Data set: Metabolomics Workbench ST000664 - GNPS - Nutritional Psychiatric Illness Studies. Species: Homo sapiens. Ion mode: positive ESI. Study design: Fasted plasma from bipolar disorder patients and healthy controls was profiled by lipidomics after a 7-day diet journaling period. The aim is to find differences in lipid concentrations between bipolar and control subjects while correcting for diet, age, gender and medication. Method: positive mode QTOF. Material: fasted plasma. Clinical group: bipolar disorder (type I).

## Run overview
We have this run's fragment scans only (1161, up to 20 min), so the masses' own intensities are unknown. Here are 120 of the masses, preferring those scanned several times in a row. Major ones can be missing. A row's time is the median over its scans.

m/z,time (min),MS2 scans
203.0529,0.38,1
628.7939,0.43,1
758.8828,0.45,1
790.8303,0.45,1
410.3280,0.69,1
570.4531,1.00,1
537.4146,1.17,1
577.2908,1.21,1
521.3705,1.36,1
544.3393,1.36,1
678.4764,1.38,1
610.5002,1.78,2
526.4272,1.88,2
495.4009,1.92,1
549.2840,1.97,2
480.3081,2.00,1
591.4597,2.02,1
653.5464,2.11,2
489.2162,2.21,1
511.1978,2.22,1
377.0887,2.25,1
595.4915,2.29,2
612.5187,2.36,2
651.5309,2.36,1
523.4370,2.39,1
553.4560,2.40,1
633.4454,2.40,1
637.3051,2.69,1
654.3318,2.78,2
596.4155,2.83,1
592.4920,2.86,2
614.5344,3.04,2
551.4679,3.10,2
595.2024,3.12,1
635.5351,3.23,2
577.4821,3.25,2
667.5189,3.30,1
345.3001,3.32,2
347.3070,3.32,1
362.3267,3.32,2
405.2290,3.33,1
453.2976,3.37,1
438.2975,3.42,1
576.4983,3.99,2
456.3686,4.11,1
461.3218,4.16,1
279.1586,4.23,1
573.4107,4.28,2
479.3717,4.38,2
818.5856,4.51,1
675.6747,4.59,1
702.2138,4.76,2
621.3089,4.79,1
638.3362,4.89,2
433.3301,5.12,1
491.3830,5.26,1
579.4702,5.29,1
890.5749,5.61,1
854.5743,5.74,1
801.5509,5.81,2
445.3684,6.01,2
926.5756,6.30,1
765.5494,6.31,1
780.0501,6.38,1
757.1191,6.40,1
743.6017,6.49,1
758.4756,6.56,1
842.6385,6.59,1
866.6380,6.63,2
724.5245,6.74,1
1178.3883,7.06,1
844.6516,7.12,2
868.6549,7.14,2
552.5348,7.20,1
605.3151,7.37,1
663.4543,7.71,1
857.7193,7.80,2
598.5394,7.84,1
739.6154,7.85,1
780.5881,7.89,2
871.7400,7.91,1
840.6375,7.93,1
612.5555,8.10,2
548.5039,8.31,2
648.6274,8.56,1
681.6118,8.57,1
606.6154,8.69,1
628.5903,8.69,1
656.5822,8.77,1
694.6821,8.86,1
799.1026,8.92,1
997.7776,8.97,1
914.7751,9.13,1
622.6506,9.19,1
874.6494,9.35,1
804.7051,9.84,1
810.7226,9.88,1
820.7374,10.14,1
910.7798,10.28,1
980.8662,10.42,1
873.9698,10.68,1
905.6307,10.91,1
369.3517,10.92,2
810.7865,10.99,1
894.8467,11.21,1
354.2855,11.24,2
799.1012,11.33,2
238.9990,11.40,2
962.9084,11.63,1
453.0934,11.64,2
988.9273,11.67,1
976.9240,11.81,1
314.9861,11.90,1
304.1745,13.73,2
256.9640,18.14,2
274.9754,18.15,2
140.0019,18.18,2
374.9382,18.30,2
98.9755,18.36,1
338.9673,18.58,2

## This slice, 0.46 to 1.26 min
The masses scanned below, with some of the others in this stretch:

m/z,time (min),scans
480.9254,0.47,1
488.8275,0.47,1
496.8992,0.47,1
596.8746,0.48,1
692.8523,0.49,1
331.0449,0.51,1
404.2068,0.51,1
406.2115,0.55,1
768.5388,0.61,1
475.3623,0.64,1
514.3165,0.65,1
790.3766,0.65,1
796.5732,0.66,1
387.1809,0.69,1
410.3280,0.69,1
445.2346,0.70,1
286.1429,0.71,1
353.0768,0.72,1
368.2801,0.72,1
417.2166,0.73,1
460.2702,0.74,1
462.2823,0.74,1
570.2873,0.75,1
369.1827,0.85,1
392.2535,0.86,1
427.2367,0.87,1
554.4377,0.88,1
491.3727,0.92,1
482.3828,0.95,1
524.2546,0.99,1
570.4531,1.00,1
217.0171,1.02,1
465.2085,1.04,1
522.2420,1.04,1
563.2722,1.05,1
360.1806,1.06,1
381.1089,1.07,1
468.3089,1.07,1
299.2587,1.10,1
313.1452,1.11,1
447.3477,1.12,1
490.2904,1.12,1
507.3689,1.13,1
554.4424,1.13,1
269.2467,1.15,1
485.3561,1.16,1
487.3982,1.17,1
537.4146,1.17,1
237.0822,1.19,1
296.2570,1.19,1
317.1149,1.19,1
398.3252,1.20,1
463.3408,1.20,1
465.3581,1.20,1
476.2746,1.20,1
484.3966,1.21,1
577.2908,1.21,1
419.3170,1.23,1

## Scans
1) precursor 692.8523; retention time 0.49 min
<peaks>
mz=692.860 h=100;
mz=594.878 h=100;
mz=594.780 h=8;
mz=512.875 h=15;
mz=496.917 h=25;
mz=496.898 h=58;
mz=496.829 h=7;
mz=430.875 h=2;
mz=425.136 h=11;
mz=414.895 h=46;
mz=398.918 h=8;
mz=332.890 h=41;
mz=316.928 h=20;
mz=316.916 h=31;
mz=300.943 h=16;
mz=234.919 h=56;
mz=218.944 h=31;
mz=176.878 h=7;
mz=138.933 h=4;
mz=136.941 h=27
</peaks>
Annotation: Likely inorganic or metal-containing ion.

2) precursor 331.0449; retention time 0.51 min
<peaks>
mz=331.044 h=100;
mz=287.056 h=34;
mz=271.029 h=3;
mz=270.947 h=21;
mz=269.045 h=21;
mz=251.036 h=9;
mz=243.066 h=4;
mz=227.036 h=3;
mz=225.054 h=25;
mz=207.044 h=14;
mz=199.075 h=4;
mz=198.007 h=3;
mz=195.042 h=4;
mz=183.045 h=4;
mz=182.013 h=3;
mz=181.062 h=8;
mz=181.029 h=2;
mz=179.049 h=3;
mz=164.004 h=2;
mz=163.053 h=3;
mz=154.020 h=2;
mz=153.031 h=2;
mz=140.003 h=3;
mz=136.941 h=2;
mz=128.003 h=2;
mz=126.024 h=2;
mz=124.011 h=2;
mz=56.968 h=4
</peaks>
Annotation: Ion formula probably C16H11O8+. This scan alone may not settle the call.
Possible structures for C16H10O8 [M+H]+ (probability):
- 0.10 2-(2,6-dicarboxyphenyl)benzene-1,3-dicarboxylic acid, O=C(O)c1cccc(C(=O)O)c1-c1c(C(=O)O)cccc1C(=O)O
- 0.90 other
Peak assignments:
- 179.049: C13H7O+
- 183.045: C12H7O2+
- 225.054: C14H9O3+
- 243.066: C14H11O4+
- 269.045: C15H9O5+
- 287.056: C15H11O6+
- 331.044: C16H11O8+ precursor

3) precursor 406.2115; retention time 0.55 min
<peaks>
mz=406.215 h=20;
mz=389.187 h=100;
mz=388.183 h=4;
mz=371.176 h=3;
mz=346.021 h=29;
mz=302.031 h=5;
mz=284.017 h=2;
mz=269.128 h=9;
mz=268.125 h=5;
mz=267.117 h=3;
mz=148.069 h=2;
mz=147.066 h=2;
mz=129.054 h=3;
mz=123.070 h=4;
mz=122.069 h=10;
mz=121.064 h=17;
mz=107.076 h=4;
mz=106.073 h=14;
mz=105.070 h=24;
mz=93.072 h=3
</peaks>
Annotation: Formula C24H27N3O3 ([M+H]+), rings plus double bonds: 13. No structure assigned.
Peak assignments:
- 105.070: C8H9+
- 121.064: C6H7N3+•
- 269.128: C16H17N2O2+
- 389.187: C24H25N2O3+
- 406.215: C24H28N3O3+ precursor

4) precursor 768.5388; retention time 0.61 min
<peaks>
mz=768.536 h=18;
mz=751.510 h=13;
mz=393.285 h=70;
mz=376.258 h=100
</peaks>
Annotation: Ion formula probably C42H70N7O6+. This ion alone may not settle the call.
Peak assignments:
- 751.510: C42H67N6O6+
- 768.536: C42H70N7O6+ precursor

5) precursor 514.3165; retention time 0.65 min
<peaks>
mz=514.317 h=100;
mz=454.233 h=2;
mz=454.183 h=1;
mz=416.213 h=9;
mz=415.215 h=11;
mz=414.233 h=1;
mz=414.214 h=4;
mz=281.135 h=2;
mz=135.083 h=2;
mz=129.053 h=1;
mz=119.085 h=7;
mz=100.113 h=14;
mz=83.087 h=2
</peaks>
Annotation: Low-mass fragments fit 119.085 C9H11+, 100.113 C6H14N+. Formula candidates: C27H48NO6S+ 0.09. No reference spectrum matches.

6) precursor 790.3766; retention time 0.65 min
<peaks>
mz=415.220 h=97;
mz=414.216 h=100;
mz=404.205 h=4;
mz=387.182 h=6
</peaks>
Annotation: Ion formula probably C44H56NO12+. This ion alone may not settle the call.

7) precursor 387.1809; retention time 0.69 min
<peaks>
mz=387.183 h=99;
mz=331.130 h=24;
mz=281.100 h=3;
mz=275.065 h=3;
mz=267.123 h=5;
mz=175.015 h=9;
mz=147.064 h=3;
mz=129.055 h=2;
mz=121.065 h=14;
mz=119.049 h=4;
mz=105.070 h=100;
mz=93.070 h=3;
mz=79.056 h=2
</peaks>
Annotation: [M+H]+ of C22H26O6; best candidate, uncertain: Cc1ccc(C2OC3COC(c4ccc(C)cc4)OC3C(C(O)CO)O2)cc1.
Possible structures for C22H26O6 [M+H]+ (probability):
- 0.51 Cc1ccc(C2OC3COC(c4ccc(C)cc4)OC3C(C(O)CO)O2)cc1
- 0.05 Cc1ccc(C2OCC(C(O)C(O)C3COC(c4ccc(C)cc4)O3)O2)cc1
- 0.44 other
Peak assignments:
- 105.070: C8H9+
- 119.049: C8H7O+
- 121.065: C8H9O+
- 267.123: C14H19O5+
- 387.183: C22H27O6+ precursor

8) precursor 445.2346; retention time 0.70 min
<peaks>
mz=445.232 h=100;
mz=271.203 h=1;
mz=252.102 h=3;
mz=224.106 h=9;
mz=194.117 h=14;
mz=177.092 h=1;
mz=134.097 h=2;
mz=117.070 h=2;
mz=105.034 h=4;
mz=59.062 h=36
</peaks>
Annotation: Low-mass fragments fit 134.097 C9H12N+, 117.070 C9H9+. Formula: undetermined. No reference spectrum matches.

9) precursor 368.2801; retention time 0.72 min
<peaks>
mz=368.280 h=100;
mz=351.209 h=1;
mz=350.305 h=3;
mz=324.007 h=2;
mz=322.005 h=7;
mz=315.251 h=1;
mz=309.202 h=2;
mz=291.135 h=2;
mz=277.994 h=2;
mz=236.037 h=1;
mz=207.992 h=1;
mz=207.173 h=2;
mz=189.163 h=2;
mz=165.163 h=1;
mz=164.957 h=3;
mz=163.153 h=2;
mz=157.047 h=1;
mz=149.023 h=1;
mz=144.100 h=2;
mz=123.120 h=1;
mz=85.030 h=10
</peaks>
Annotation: Ion formula probably C21H38NO4+. This scan alone may not settle the call.

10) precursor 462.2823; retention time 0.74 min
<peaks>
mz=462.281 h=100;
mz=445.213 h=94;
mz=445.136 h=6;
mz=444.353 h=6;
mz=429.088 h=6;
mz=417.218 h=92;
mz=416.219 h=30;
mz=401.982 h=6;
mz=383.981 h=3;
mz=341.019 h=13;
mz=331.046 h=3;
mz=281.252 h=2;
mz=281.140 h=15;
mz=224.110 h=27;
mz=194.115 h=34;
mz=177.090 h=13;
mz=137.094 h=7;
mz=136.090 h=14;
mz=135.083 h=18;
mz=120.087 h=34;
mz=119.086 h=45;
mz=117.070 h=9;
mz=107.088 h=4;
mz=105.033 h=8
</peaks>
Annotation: Low-mass fragments fit 119.086 C9H11+, 117.070 C9H9+. Formula: undetermined. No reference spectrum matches.

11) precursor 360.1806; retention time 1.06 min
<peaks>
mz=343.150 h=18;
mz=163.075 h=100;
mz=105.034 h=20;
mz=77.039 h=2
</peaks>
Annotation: [M+NH4]+ of C20H22O5; a weak lead is Di(propylene glycol) dibenzoate, CC(COCC(C)OC(=O)c1ccccc1)OC(=O)c1ccccc1 or something close to it.
Possible structures for C20H22O5 [M+NH4]+ (probability):
- 0.40 Di(propylene glycol) dibenzoate, CC(COCC(C)OC(=O)c1ccccc1)OC(=O)c1ccccc1
- 0.08 3-(3-benzoyloxypropoxy)propyl benzoate, O=C(OCCCOCCCOC(=O)c1ccccc1)c1ccccc1
- 0.04 2-(2-benzoyloxypropoxy)propyl benzoate, CC(COC(=O)c1ccccc1)OCC(C)OC(=O)c1ccccc1
- 0.03 2-(1-benzoyloxypropan-2-yloxy)propyl benzoate, CC(COC(=O)c1ccccc1)OC(C)COC(=O)c1ccccc1
- 0.45 other
Peak assignments:
- 105.034: C7H5O+
- 163.075: C10H11O2+

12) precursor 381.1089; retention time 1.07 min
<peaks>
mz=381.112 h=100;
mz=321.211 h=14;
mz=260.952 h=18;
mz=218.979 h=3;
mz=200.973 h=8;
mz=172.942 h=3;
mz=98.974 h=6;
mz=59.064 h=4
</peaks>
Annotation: Comes out with scan 11, and the two masses fit one molecule, C20H22O5, as [M+NH4]+ there and [M+K]+ here. So this ion is probably C20H22KO5+.

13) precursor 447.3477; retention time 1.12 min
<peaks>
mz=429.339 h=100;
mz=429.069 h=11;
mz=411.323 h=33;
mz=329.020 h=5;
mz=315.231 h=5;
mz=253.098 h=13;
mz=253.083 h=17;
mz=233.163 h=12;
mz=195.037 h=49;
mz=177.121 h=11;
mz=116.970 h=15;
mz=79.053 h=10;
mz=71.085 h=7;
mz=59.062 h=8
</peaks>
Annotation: Ion formula probably C28H47O4+. This ion alone may not settle the call.

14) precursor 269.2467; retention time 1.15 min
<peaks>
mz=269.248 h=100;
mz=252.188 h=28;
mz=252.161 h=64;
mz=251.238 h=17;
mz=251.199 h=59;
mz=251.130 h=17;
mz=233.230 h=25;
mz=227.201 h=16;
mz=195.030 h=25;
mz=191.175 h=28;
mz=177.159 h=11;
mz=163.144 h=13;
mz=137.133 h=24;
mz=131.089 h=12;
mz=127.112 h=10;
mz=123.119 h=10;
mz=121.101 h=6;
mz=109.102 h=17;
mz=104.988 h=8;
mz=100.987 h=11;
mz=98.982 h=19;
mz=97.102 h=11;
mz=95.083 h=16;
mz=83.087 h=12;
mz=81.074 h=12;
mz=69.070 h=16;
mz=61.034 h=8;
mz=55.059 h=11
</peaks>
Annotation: Ion formula probably C17H33O2+.

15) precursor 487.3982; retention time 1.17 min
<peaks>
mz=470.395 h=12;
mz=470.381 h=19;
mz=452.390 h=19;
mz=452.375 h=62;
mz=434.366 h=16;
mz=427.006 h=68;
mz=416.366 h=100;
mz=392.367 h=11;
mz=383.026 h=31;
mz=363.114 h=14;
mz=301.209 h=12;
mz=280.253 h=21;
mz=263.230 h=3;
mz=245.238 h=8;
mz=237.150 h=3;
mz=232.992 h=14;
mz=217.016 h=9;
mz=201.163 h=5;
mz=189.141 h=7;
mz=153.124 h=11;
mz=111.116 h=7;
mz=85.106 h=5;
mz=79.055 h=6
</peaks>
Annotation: Ion formula probably C28H55O6+. This scan alone may not settle the call.

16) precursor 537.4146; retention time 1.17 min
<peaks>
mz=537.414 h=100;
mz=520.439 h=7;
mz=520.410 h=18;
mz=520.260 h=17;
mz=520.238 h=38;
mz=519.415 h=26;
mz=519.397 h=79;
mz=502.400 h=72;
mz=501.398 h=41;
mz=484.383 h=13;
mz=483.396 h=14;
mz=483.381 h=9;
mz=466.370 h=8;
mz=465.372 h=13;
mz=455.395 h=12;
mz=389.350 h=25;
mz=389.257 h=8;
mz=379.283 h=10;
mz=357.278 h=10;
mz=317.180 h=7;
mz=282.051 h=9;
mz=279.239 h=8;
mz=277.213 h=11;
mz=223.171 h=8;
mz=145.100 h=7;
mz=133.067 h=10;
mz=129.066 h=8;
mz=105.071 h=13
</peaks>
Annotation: Low-mass fragments fit 129.066 C5H9N2O2+, 105.071 C8H9+. Formula: undetermined. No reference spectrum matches.

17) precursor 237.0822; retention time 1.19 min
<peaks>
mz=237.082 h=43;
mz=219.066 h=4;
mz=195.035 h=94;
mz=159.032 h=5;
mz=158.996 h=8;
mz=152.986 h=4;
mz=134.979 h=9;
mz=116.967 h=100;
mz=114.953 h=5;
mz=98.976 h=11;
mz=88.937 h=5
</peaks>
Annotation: Likely inorganic or metal-containing ion.

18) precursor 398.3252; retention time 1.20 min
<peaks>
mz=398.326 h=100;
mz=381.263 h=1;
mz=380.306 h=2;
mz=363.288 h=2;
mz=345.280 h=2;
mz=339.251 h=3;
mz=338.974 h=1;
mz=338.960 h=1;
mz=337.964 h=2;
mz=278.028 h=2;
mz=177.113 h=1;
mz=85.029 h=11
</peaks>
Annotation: Ion formula probably C23H44NO4+.
Peak assignments:
- 85.029: C4H5O2+
- 345.280: C23H37O2+
- 398.326: C23H44NO4+ precursor

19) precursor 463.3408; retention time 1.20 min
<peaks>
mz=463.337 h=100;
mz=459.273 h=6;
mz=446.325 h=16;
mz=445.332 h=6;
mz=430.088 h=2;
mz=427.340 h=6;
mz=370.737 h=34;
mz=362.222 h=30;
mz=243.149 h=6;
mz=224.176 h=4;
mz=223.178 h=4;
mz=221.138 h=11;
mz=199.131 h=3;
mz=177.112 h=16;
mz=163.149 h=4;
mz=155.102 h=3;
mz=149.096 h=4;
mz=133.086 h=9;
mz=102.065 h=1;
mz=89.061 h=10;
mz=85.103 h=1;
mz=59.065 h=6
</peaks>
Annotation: Mass differences fit H2O to 445.332. Low-mass fragments fit 163.149 C12H19+, 89.061 C4H9O2+. Possible markers: 89.061 (polyethylene glycol unit). Formula: undetermined. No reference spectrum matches.

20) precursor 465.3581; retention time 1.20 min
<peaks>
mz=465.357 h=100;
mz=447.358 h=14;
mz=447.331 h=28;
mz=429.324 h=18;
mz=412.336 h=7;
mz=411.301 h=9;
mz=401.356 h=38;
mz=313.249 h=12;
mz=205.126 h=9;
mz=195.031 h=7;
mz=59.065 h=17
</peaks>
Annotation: Ion formula probably C28H49O5+. This scan alone may not settle the call.

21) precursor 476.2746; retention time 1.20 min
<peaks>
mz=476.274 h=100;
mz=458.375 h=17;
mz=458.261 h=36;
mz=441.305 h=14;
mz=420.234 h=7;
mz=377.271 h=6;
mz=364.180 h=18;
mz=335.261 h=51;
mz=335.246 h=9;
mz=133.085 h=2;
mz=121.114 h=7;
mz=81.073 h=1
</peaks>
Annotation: LPE 18:3, C23H42NO7P, [M+H]+; lysophosphatidylethanolamine by its class-specific fragments.
Peak assignments:
- 335.246: C20H33NO3+•
- 364.180: C20H29O4P+•
- 377.271: C23H37O4+
- 476.274: C23H43NO7P+ precursor

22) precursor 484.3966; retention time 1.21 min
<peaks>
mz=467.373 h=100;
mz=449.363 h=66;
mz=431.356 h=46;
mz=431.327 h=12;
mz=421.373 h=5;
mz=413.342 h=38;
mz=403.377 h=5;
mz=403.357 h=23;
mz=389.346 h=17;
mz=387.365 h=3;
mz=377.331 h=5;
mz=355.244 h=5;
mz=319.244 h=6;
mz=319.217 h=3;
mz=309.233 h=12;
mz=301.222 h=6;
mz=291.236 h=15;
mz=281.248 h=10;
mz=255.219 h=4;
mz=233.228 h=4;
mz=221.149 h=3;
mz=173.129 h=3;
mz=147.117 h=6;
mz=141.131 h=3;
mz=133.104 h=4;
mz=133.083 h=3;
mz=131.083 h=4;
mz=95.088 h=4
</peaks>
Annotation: Mass differences fit NH3 to 467.373, H2O + NH3 to 449.363. Low-mass fragments fit 147.117 C11H15+. Formula: undetermined. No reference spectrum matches.

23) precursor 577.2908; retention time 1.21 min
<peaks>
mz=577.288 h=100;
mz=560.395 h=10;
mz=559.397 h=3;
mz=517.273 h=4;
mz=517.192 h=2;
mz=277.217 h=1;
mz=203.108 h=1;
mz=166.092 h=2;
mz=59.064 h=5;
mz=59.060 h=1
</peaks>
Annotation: Mass differences fit C2H4O2 to 517.273. Low-mass fragments fit 59.060 C2H7N2+. Formula: undetermined. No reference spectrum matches.

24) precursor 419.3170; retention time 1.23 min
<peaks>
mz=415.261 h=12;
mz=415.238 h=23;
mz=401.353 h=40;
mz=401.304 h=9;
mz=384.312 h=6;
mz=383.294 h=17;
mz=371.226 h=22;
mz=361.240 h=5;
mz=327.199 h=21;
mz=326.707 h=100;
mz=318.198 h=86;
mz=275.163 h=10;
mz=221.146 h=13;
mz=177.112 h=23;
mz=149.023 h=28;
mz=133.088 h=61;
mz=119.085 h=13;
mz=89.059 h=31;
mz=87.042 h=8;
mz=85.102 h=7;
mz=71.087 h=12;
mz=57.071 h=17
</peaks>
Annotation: Low-mass fragments fit 119.085 C9H11+, 89.059 C4H9O2+, 85.102 C6H13+, 57.071 C4H9+. Possible markers: 89.059 (polyethylene glycol unit). Formula: undetermined. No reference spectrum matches.

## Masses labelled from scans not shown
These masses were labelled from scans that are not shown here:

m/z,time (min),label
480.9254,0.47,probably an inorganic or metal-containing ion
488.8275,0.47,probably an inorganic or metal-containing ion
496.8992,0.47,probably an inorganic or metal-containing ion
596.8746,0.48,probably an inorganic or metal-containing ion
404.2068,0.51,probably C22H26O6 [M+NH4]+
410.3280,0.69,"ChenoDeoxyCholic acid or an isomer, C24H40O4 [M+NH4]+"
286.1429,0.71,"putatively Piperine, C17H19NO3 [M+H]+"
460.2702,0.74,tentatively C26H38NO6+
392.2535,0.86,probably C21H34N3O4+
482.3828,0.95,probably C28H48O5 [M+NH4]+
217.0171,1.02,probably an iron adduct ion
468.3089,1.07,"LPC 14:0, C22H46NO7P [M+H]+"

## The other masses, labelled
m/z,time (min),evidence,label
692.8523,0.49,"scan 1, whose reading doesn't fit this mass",unassigned
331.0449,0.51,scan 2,tentatively C16H11O8+
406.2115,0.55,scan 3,probably C24H27N3O3 [M+H]+
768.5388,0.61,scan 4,tentatively C42H70N7O6+
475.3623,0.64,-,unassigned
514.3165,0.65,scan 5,unassigned
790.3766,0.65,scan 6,tentatively C44H56NO12+
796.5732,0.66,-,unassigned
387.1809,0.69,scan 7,"tentatively Cc1ccc(C2OC3COC(c4ccc(C)cc4)OC3C(C(O)CO)O2)cc1, C22H26O6 [M+H]+"
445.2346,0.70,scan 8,unassigned
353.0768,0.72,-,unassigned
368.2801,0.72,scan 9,tentatively C21H38NO4+
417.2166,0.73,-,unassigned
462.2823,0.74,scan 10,unassigned
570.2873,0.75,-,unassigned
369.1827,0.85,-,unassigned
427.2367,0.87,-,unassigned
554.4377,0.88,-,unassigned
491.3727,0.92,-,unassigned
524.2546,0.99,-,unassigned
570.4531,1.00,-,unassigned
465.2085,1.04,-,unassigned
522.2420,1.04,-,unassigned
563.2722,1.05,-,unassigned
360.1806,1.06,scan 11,"tentatively Di(propylene glycol) dibenzoate or an isomer, C20H22O5 [M+NH4]+, usually a lab contaminant"
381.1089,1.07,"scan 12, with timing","probably [M+K]+ of the molecule that gives 360.1806 (tentatively Di(propylene glycol) dibenzoate or an isomer), usually a lab contaminant"
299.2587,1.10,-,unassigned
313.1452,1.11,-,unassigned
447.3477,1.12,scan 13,tentatively C28H47O4+
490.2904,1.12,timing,probably [M+Na]+ of the molecule that gives 468.3089 (LPC 14:0)
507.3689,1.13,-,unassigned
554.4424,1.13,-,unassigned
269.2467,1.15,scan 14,tentatively C17H33O2+
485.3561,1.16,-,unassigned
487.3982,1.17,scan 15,tentatively C28H55O6+
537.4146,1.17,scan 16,unassigned
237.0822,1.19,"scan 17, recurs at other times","probably an inorganic or metal-containing ion (perhaps background, or a peak's tail)"
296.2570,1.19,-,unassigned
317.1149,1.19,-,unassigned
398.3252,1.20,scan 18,tentatively C23H44NO4+
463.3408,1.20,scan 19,unassigned
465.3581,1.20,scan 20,tentatively C28H49O5+
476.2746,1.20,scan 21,"LPE 18:3, C23H42NO7P [M+H]+"
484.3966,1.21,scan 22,unassigned
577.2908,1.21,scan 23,unassigned
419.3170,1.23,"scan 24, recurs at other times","unassigned (perhaps background, or a peak's tail)"

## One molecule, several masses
- At 1.06 min, 2 masses probably come from one molecule, tentatively Di(propylene glycol) dibenzoate or an isomer (C20H22O5), usually a lab contaminant: 360.1806 [M+NH4]+ and 381.1089 [M+K]+.
- At 1.07 min, 2 masses probably come from one molecule, LPC 14:0 (C22H46NO7P): 468.3089 [M+H]+ and 490.2904 [M+Na]+.